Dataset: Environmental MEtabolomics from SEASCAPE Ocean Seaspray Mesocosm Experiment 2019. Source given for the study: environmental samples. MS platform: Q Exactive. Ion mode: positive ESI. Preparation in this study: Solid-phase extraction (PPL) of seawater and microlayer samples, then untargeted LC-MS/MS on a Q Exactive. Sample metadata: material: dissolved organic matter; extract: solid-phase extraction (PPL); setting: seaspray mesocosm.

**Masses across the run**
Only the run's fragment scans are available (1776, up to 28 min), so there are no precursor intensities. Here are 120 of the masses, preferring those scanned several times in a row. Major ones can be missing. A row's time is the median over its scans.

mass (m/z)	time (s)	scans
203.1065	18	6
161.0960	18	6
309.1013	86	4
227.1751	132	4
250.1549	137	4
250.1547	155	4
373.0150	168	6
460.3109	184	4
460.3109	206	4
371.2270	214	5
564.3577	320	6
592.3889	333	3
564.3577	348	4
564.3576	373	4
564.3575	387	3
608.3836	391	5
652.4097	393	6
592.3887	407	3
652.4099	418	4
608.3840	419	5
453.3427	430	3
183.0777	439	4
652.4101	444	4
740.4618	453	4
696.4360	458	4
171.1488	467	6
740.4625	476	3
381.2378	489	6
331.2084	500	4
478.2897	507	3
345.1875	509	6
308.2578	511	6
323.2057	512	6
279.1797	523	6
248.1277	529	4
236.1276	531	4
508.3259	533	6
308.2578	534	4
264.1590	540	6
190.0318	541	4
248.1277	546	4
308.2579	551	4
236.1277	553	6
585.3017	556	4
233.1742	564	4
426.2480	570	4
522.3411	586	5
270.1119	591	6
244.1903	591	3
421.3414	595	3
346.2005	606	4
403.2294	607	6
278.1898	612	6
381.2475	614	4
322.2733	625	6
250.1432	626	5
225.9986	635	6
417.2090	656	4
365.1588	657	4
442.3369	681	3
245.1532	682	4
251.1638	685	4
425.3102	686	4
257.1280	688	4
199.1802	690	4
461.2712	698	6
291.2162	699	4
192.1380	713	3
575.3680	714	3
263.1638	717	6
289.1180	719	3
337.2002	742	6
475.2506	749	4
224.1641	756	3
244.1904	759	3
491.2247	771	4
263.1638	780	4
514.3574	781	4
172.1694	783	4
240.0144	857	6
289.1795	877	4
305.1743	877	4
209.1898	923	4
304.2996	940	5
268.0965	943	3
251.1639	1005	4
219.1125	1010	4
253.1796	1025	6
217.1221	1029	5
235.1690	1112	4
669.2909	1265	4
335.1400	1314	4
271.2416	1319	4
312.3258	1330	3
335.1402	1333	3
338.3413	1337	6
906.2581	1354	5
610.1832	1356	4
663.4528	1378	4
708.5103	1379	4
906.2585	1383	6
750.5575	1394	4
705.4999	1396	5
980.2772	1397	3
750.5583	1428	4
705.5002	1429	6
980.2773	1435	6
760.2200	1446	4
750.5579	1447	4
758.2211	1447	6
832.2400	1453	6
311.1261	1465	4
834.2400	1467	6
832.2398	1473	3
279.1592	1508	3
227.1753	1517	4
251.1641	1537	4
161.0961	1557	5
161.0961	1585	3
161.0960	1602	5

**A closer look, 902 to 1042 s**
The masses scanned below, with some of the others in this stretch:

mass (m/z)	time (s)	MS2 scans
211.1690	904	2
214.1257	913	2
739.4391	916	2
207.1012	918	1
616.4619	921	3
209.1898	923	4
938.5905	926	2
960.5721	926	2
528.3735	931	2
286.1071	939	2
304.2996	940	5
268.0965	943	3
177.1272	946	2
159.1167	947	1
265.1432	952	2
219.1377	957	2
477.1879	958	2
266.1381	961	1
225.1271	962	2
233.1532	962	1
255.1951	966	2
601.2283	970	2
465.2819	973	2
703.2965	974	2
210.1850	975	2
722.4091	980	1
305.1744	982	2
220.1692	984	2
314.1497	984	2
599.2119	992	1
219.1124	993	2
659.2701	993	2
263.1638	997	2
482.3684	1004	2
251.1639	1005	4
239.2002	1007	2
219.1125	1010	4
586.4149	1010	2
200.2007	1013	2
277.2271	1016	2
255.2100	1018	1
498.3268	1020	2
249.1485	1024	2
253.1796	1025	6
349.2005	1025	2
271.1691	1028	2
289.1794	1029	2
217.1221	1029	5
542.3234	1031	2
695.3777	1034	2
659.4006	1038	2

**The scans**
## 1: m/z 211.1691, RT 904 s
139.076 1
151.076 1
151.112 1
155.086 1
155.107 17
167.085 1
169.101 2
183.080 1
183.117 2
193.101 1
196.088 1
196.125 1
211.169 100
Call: Ion C13H23O2+, likely [M+H]+ of C13H22O2; structure open. Estimated probability 0.83.
Peaks:
  211.169 C13H23O2+ (precursor)
  155.107 C9H15O2+ loss of C4H8

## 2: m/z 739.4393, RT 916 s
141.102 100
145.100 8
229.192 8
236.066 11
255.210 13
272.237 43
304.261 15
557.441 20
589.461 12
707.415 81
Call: By mass alone: 145.100 C11H13+, 141.102 C7H13N2O+. No formula scored well. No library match.

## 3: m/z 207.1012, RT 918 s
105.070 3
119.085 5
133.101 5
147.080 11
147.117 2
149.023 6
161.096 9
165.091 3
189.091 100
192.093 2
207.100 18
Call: The ion is C12H15O3+. Estimated probability 0.99.
Peaks:
  207.100 C12H15O3+ (precursor)
  189.091 C12H13O2+ loss of H2O
  161.096 C11H13O+ loss of CH2O2
  149.023 C8H5O3+ loss of C4H10
  147.080 C10H11O+ loss of C2H4O2
  133.101 C10H13+ loss of C2H2O3
  119.085 C9H11+ loss of C3H4O3

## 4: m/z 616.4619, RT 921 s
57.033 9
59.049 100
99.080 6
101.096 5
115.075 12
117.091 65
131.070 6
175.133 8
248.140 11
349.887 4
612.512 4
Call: Likely PPG (10), CC(O)COC(C)COC(C)COC(C)COC(C)COC(C)COC(C)COC(C)COC(C)COC(C)CO (C30H62O11, [M+NH4]+). Estimated probability 0.81.
Ranked candidates for C30H62O11 [M+NH4]+:
  PPG (10), CC(O)COC(C)COC(C)COC(C)COC(C)COC(C)COC(C)COC(C)COC(C)COC(C)CO, p=0.81
  CC(O)COC(C)COC(C)COC(C)COC(C)COCC(C)OCC(C)OCC(C)OCC(C)OCC(C)O, p=0.06
  none of these, p=0.13
Peaks:
  248.140 C15H20O3+•
  175.133 C9H19O3+
  131.070 C6H11O3+
  117.091 C6H13O2+
  115.075 C6H11O2+
  101.096 C6H13O+
  99.080 C6H11O+
  59.049 C3H7O+
  57.033 C3H5O+

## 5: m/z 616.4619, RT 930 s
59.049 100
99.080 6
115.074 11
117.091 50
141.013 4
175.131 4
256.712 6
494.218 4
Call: Likely PPG (10), CC(O)COC(C)COC(C)COC(C)COC(C)COC(C)COC(C)COC(C)COC(C)COC(C)CO (C30H62O11, [M+NH4]+). Estimated probability 0.80. Likely class: Organooxygen compounds.
Ranked candidates for C30H62O11 [M+NH4]+:
  PPG (10), CC(O)COC(C)COC(C)COC(C)COC(C)COC(C)COC(C)COC(C)COC(C)COC(C)CO, p=0.80
  CC(O)COC(C)COC(C)COC(C)COC(C)COCC(C)OCC(C)OCC(C)OCC(C)OCC(C)O, p=0.06
  none of these, p=0.14
Peaks:
  117.091 C6H13O2+
  115.074 C6H11O2+
  99.080 C6H11O+
  59.049 C3H7O+

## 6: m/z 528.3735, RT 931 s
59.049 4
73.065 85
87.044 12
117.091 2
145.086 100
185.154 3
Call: Ion C25H54NO10+, likely [M+NH4]+ of C25H50O10; structure open. Estimated probability 0.84.
Peaks:
  145.086 C7H13O3+
  87.044 C4H7O2+
  73.065 C4H9O+
  59.049 C3H7O+

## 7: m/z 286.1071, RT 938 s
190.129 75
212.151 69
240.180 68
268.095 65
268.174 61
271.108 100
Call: The ion is C16H16NO4+. This scan alone may not settle the call.

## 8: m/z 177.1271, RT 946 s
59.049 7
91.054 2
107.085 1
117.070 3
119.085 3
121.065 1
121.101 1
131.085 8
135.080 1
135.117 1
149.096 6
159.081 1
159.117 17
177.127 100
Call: The ion is C12H17O+. Estimated probability 1.00.
Peaks:
  177.127 C12H17O+ (precursor)
  159.117 C12H15+ loss of H2O
  149.096 C10H13O+ loss of C2H4
  135.117 C10H15+ loss of C2H2O
  131.085 C10H11+ loss of C2H6O
  121.101 C9H13+ loss of C3H4O
  119.085 C9H11+ loss of C3H6O
  117.070 C9H9+ loss of C3H8O
  107.085 C8H11+ loss of C4H6O
  91.054 C7H7+ loss of C5H10O
  59.049 C3H7O+

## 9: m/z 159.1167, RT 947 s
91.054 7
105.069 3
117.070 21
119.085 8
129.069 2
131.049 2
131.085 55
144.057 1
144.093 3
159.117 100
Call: The ion is C12H15+. Estimated probability 1.00.
Peaks:
  159.117 C12H15+ (precursor)
  131.085 C10H11+ loss of C2H4
  119.085 C9H11+ loss of C3H4
  117.070 C9H9+ loss of C3H6
  105.069 C8H9+ loss of C4H6
  91.054 C7H7+ loss of C5H8

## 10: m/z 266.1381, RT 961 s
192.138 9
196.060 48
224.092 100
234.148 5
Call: Level 4: C14H20NO4+.
Peaks:
  224.092 C11H14NO4+ loss of C3H6
  196.060 C9H10NO4+ loss of C5H10
  192.138 C12H18NO+ loss of C2H2O3

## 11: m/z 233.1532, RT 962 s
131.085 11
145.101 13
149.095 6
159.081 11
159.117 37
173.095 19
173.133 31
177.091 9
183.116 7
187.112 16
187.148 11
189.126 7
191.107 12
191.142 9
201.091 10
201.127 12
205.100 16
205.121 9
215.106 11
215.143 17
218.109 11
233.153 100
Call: The ion is C15H21O2+. Estimated probability 1.00.
Peaks:
  233.153 C15H21O2+ (precursor)
  215.143 C15H19O+ loss of H2O
  205.121 C13H17O2+ loss of C2H4
  201.127 C14H17O+ loss of CH4O
  191.142 C13H19O+ loss of C2H2O
  191.107 C12H15O2+ loss of C3H6
  189.126 C13H17O+ loss of C2H4O
  187.148 C14H19+ loss of CH2O2
  187.112 C13H15O+ loss of C2H6O
  183.116 C14H15+
  177.091 C11H13O2+ loss of C4H8
  173.133 C13H17+ loss of C2H4O2
  173.095 C12H13O+ loss of C3H8O
  159.117 C12H15+ loss of C3H6O2
  159.081 C11H11O+ loss of C4H10O
  149.095 C10H13O+ loss of C5H8O
  145.101 C11H13+ loss of C4H8O2
  131.085 C10H11+

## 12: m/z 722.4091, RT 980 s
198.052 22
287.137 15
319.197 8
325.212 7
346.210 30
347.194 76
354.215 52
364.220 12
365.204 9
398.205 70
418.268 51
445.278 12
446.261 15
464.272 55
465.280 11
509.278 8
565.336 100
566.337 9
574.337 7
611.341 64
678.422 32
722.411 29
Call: Ion C37H57N5NaO8+, likely [M+Na]+ of C37H57N5O8; structure open. Estimated probability 0.93.
Peaks:
  722.411 C37H57N5NaO8+ (precursor)
  574.337 C32H48NO8+
  464.272 C22H39N3NaO6+
  418.268 C23H36N3O4+
  398.205 C20H29N3NaO4+
  365.204 C17H30N2NaO5+
  364.220 C17H31N3NaO4+
  354.215 C19H29N3NaO2+
  347.194 C17H28N2NaO4+
  319.197 C13H27N4O5+
  287.137 C14H20N2NaO3+
  198.052 C10H9NNaO2+

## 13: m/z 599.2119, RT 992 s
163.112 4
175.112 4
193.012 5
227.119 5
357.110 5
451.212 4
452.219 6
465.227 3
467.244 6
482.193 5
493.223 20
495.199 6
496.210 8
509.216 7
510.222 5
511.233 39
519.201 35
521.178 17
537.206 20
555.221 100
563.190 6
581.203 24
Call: Ion formula probably C32H31N4O8+. Estimated probability 0.58.
Ranked candidates for C32H30N4O8 [M+H]+:
  CC1=C(CC(=O)O)c2cc3nc(cc4[nH]c(cc5[nH]c(cc1n2)c(C)c5CC(=O)O)c(CC(=O)O)c4C)C(CC(=O)O)=C3C, p=0.14
  CC1=C(CC(=O)O)c2cc3nc(cc4[nH]c(cc5[nH]c(cc1n2)c(CC(=O)O)c5C)c(CC(=O)O)c4C)C(CC(=O)O)=C3C, p=0.10
  CC1=C(CC(=O)O)c2cc3[nH]c(cc4[nH]c(cc5nc(cc1n2)C(C)=C5CC(=O)O)c(CC(=O)O)c4C)c(C)c3CC(=O)O, p=0.06
  CC1=C(CC(=O)O)c2cc3[nH]c(cc4[nH]c(cc5nc(cc1n2)C(C)=C5CC(=O)O)c(C)c4CC(=O)O)c(CC(=O)O)c3C, p=0.06
  none of these, p=0.64
Peaks:
  581.203 C32H29N4O7+ loss of H2O
  563.190 C32H27N4O6+ loss of 2 H2O
  555.221 C31H31N4O6+ loss of CO2
  521.178 C27H27N3O8+•
  511.233 C30H31N4O4+ loss of C2O4
  509.216 C30H29N4O4+ loss of C2H2O4
  496.210 C31H30NO5+
  493.223 C30H29N4O3+
  467.244 C29H31N4O2+
  451.212 C28H27N4O2+
  193.012 C9H5O5+
  163.112 C11H15O+

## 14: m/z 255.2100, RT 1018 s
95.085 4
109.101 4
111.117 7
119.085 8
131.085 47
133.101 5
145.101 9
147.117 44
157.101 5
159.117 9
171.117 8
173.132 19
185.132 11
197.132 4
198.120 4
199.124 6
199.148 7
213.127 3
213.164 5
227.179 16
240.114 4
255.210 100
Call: The ion is C19H27+. Estimated probability 1.00.
Ranked candidates for C19H28O [M+H-H2O]+:
  18-Norabieta-8,11,13-trien-4-ol, CC(C)c1ccc2c(c1)CCC1C(C)(O)CCCC21C, p=0.10
  none of these, p=0.90
Peaks:
  255.210 C19H27+ (precursor)
  227.179 C17H23+ loss of C2H4
  213.164 C16H21+ loss of C3H6
  199.148 C15H19+ loss of C4H8
  197.132 C15H17+ loss of C4H10
  185.132 C14H17+ loss of C5H10
  173.132 C13H17+ loss of C6H10
  171.117 C13H15+ loss of C6H12
  159.117 C12H15+ loss of C7H12
  157.101 C12H13+ loss of C7H14
  147.117 C11H15+
  145.101 C11H13+
  133.101 C10H13+
  131.085 C10H11+
  119.085 C9H11+
  111.117 C8H15+
  109.101 C8H13+
  95.085 C7H11+

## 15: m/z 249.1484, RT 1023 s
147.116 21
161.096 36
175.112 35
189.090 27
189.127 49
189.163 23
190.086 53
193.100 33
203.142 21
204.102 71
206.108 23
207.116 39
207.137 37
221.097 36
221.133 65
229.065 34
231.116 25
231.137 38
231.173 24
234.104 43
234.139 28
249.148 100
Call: Ion C15H21O3+, likely [M+H]+ of C15H20O3; structure open. Estimated probability 0.93.
Peaks:
  249.148 C15H21O3+ (precursor)
  231.137 C15H19O2+ loss of H2O
  207.137 C13H19O2+ loss of C2H2O
  203.142 C14H19O+ loss of CH2O2
  189.127 C13H17O+ loss of C2H4O2
  189.090 C12H13O2+ loss of C3H8O
  175.112 C12H15O+ loss of C3H6O2
  161.096 C11H13O+ loss of C4H8O2
  147.116 C11H15+

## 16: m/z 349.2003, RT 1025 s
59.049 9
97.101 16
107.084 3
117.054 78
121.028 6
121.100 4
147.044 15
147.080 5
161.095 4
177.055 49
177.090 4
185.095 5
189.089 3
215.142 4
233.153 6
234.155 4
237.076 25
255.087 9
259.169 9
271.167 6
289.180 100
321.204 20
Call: The ion is C20H29O5+. Estimated probability 0.99.
Peaks:
  289.180 C18H25O3+ loss of C2H4O2
  259.169 C17H23O2+ loss of C3H6O3
  237.076 C12H13O5+
  233.153 C15H21O2+
  215.142 C15H19O+
  185.095 C13H13O+
  177.090 C11H13O2+
  177.055 C10H9O3+
  147.080 C10H11O+
  147.044 C9H7O2+
  121.100 C9H13+
  121.028 C7H5O2+
  117.054 C5H9O3+
  97.101 C7H13+
  59.049 C3H7O+

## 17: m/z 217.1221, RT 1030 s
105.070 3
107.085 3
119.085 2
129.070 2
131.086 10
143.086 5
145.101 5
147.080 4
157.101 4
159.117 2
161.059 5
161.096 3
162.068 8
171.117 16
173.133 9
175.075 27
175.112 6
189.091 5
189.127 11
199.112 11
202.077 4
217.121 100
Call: The ion is C14H17O2+. Estimated probability 1.00.
Peaks:
  217.121 C14H17O2+ (precursor)
  199.112 C14H15O+ loss of H2O
  189.127 C13H17O+ loss of CO
  189.091 C12H13O2+ loss of C2H4
  175.112 C12H15O+ loss of C2H2O
  175.075 C11H11O2+ loss of C3H6
  173.133 C13H17+ loss of CO2
  171.117 C13H15+ loss of CH2O2
  162.068 C10H10O2+•
  161.096 C11H13O+ loss of C3H4O
  161.059 C10H9O2+ loss of C4H8
  159.117 C12H15+ loss of C2H2O2
  157.101 C12H13+ loss of C2H4O2
  147.080 C10H11O+ loss of C4H6O
  145.101 C11H13+ loss of C3H4O2
  143.086 C11H11+ loss of C3H6O2
  131.086 C10H11+ loss of C4H6O2
  129.070 C10H9+ loss of C4H8O2
  119.085 C9H11+ loss of C5H6O2
  107.085 C8H11+
  105.070 C8H9+

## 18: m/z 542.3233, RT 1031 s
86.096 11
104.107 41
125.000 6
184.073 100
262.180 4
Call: [M+H]+ of LPC 20:5, C28H48NO7P (rule-based lipid annotation). The chain is known only by its carbons and double bonds.
Peaks:
  262.180 C16H24NO2+
  184.073 C5H15NO4P+
  125.000 C2H6O4P+
  104.107 C5H14NO+
  86.096 C5H12N+

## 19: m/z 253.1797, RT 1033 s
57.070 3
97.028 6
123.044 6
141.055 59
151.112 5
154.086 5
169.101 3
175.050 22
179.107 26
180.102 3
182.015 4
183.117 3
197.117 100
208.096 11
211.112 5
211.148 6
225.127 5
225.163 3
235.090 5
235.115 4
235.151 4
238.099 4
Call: Ion C15H25O3+, likely [M+H]+ of C15H24O3; structure open. Estimated probability 0.94.
Peaks:
  197.117 C11H17O3+ loss of C4H8
  179.107 C11H15O2+ loss of C4H10O
  151.112 C10H15O+
  141.055 C7H9O3+
  123.044 C7H7O2+
  97.028 C5H5O2+

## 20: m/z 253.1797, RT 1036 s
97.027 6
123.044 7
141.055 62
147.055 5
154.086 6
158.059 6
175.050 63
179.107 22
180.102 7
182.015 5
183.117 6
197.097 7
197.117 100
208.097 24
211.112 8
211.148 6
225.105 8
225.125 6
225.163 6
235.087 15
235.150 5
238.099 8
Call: Ion C15H25O3+, likely [M+H]+ of C15H24O3; structure open. Estimated probability 0.92.
Peaks:
  197.117 C11H17O3+ loss of C4H8
  183.117 C14H15+
  179.107 C11H15O2+ loss of C4H10O
  141.055 C7H9O3+
  123.044 C7H7O2+

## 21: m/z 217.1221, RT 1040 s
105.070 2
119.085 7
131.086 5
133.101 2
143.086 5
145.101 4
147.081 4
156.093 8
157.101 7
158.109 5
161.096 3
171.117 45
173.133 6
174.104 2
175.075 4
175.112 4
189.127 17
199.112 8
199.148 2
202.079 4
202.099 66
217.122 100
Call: The ion is C14H17O2+. Estimated probability 0.99.
Peaks:
  217.122 C14H17O2+ (precursor)
  202.099 C13H14O2+•
  199.112 C14H15O+ loss of H2O
  189.127 C13H17O+ loss of CO
  175.112 C12H15O+ loss of C2H2O
  175.075 C11H11O2+ loss of C3H6
  173.133 C13H17+ loss of CO2
  171.117 C13H15+ loss of CH2O2
  161.096 C11H13O+ loss of C3H4O
  157.101 C12H13+ loss of C2H4O2
  156.093 C12H12+•
  147.081 C10H11O+ loss of C4H6O
  145.101 C11H13+ loss of C3H4O2
  143.086 C11H11+ loss of C3H6O2
  131.086 C10H11+ loss of C4H6O2
  119.085 C9H11+ loss of C5H6O2

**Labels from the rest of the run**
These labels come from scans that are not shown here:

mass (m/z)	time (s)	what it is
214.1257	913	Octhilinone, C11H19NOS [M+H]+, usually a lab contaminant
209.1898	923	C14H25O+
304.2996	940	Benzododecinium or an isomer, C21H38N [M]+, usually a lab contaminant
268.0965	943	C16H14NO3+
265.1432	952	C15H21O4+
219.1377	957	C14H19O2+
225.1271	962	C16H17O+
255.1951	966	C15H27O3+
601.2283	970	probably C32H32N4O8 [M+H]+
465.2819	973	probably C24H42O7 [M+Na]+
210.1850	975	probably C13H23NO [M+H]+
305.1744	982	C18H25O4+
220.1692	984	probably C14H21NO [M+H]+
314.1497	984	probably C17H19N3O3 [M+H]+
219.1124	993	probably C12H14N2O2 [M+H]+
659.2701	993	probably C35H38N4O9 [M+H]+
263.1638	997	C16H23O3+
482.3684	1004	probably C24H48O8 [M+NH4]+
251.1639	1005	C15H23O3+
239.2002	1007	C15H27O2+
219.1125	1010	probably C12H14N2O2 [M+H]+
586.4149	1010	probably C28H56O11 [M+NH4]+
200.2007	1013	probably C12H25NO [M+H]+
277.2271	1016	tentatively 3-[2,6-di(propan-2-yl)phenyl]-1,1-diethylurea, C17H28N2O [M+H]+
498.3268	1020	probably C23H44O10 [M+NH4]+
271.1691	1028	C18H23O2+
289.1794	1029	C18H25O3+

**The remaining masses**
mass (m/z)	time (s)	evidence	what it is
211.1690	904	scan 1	probably C13H22O2 [M+H]+
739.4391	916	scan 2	unknown
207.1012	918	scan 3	C12H15O3+
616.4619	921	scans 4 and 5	likely PPG (10), C30H62O11 [M+NH4]+, usually a lab contaminant
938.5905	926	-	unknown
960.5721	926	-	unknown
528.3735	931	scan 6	probably C25H50O10 [M+NH4]+
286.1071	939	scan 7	probably C16H16NO4+
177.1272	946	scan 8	C12H17O+
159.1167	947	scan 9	C12H15+
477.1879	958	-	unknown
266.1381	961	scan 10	C14H20NO4+
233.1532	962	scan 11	C15H21O2+
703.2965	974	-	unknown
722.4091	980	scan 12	probably C37H57N5O8 [M+Na]+
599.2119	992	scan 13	tentatively C32H31N4O8+
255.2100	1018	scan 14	C19H27+
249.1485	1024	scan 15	probably C15H20O3 [M+H]+
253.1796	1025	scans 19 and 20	probably C15H24O3 [M+H]+
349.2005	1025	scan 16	C20H29O5+
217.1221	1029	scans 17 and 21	C14H17O2+
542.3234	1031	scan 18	LPC 20:5, C28H48NO7P [M+H]+
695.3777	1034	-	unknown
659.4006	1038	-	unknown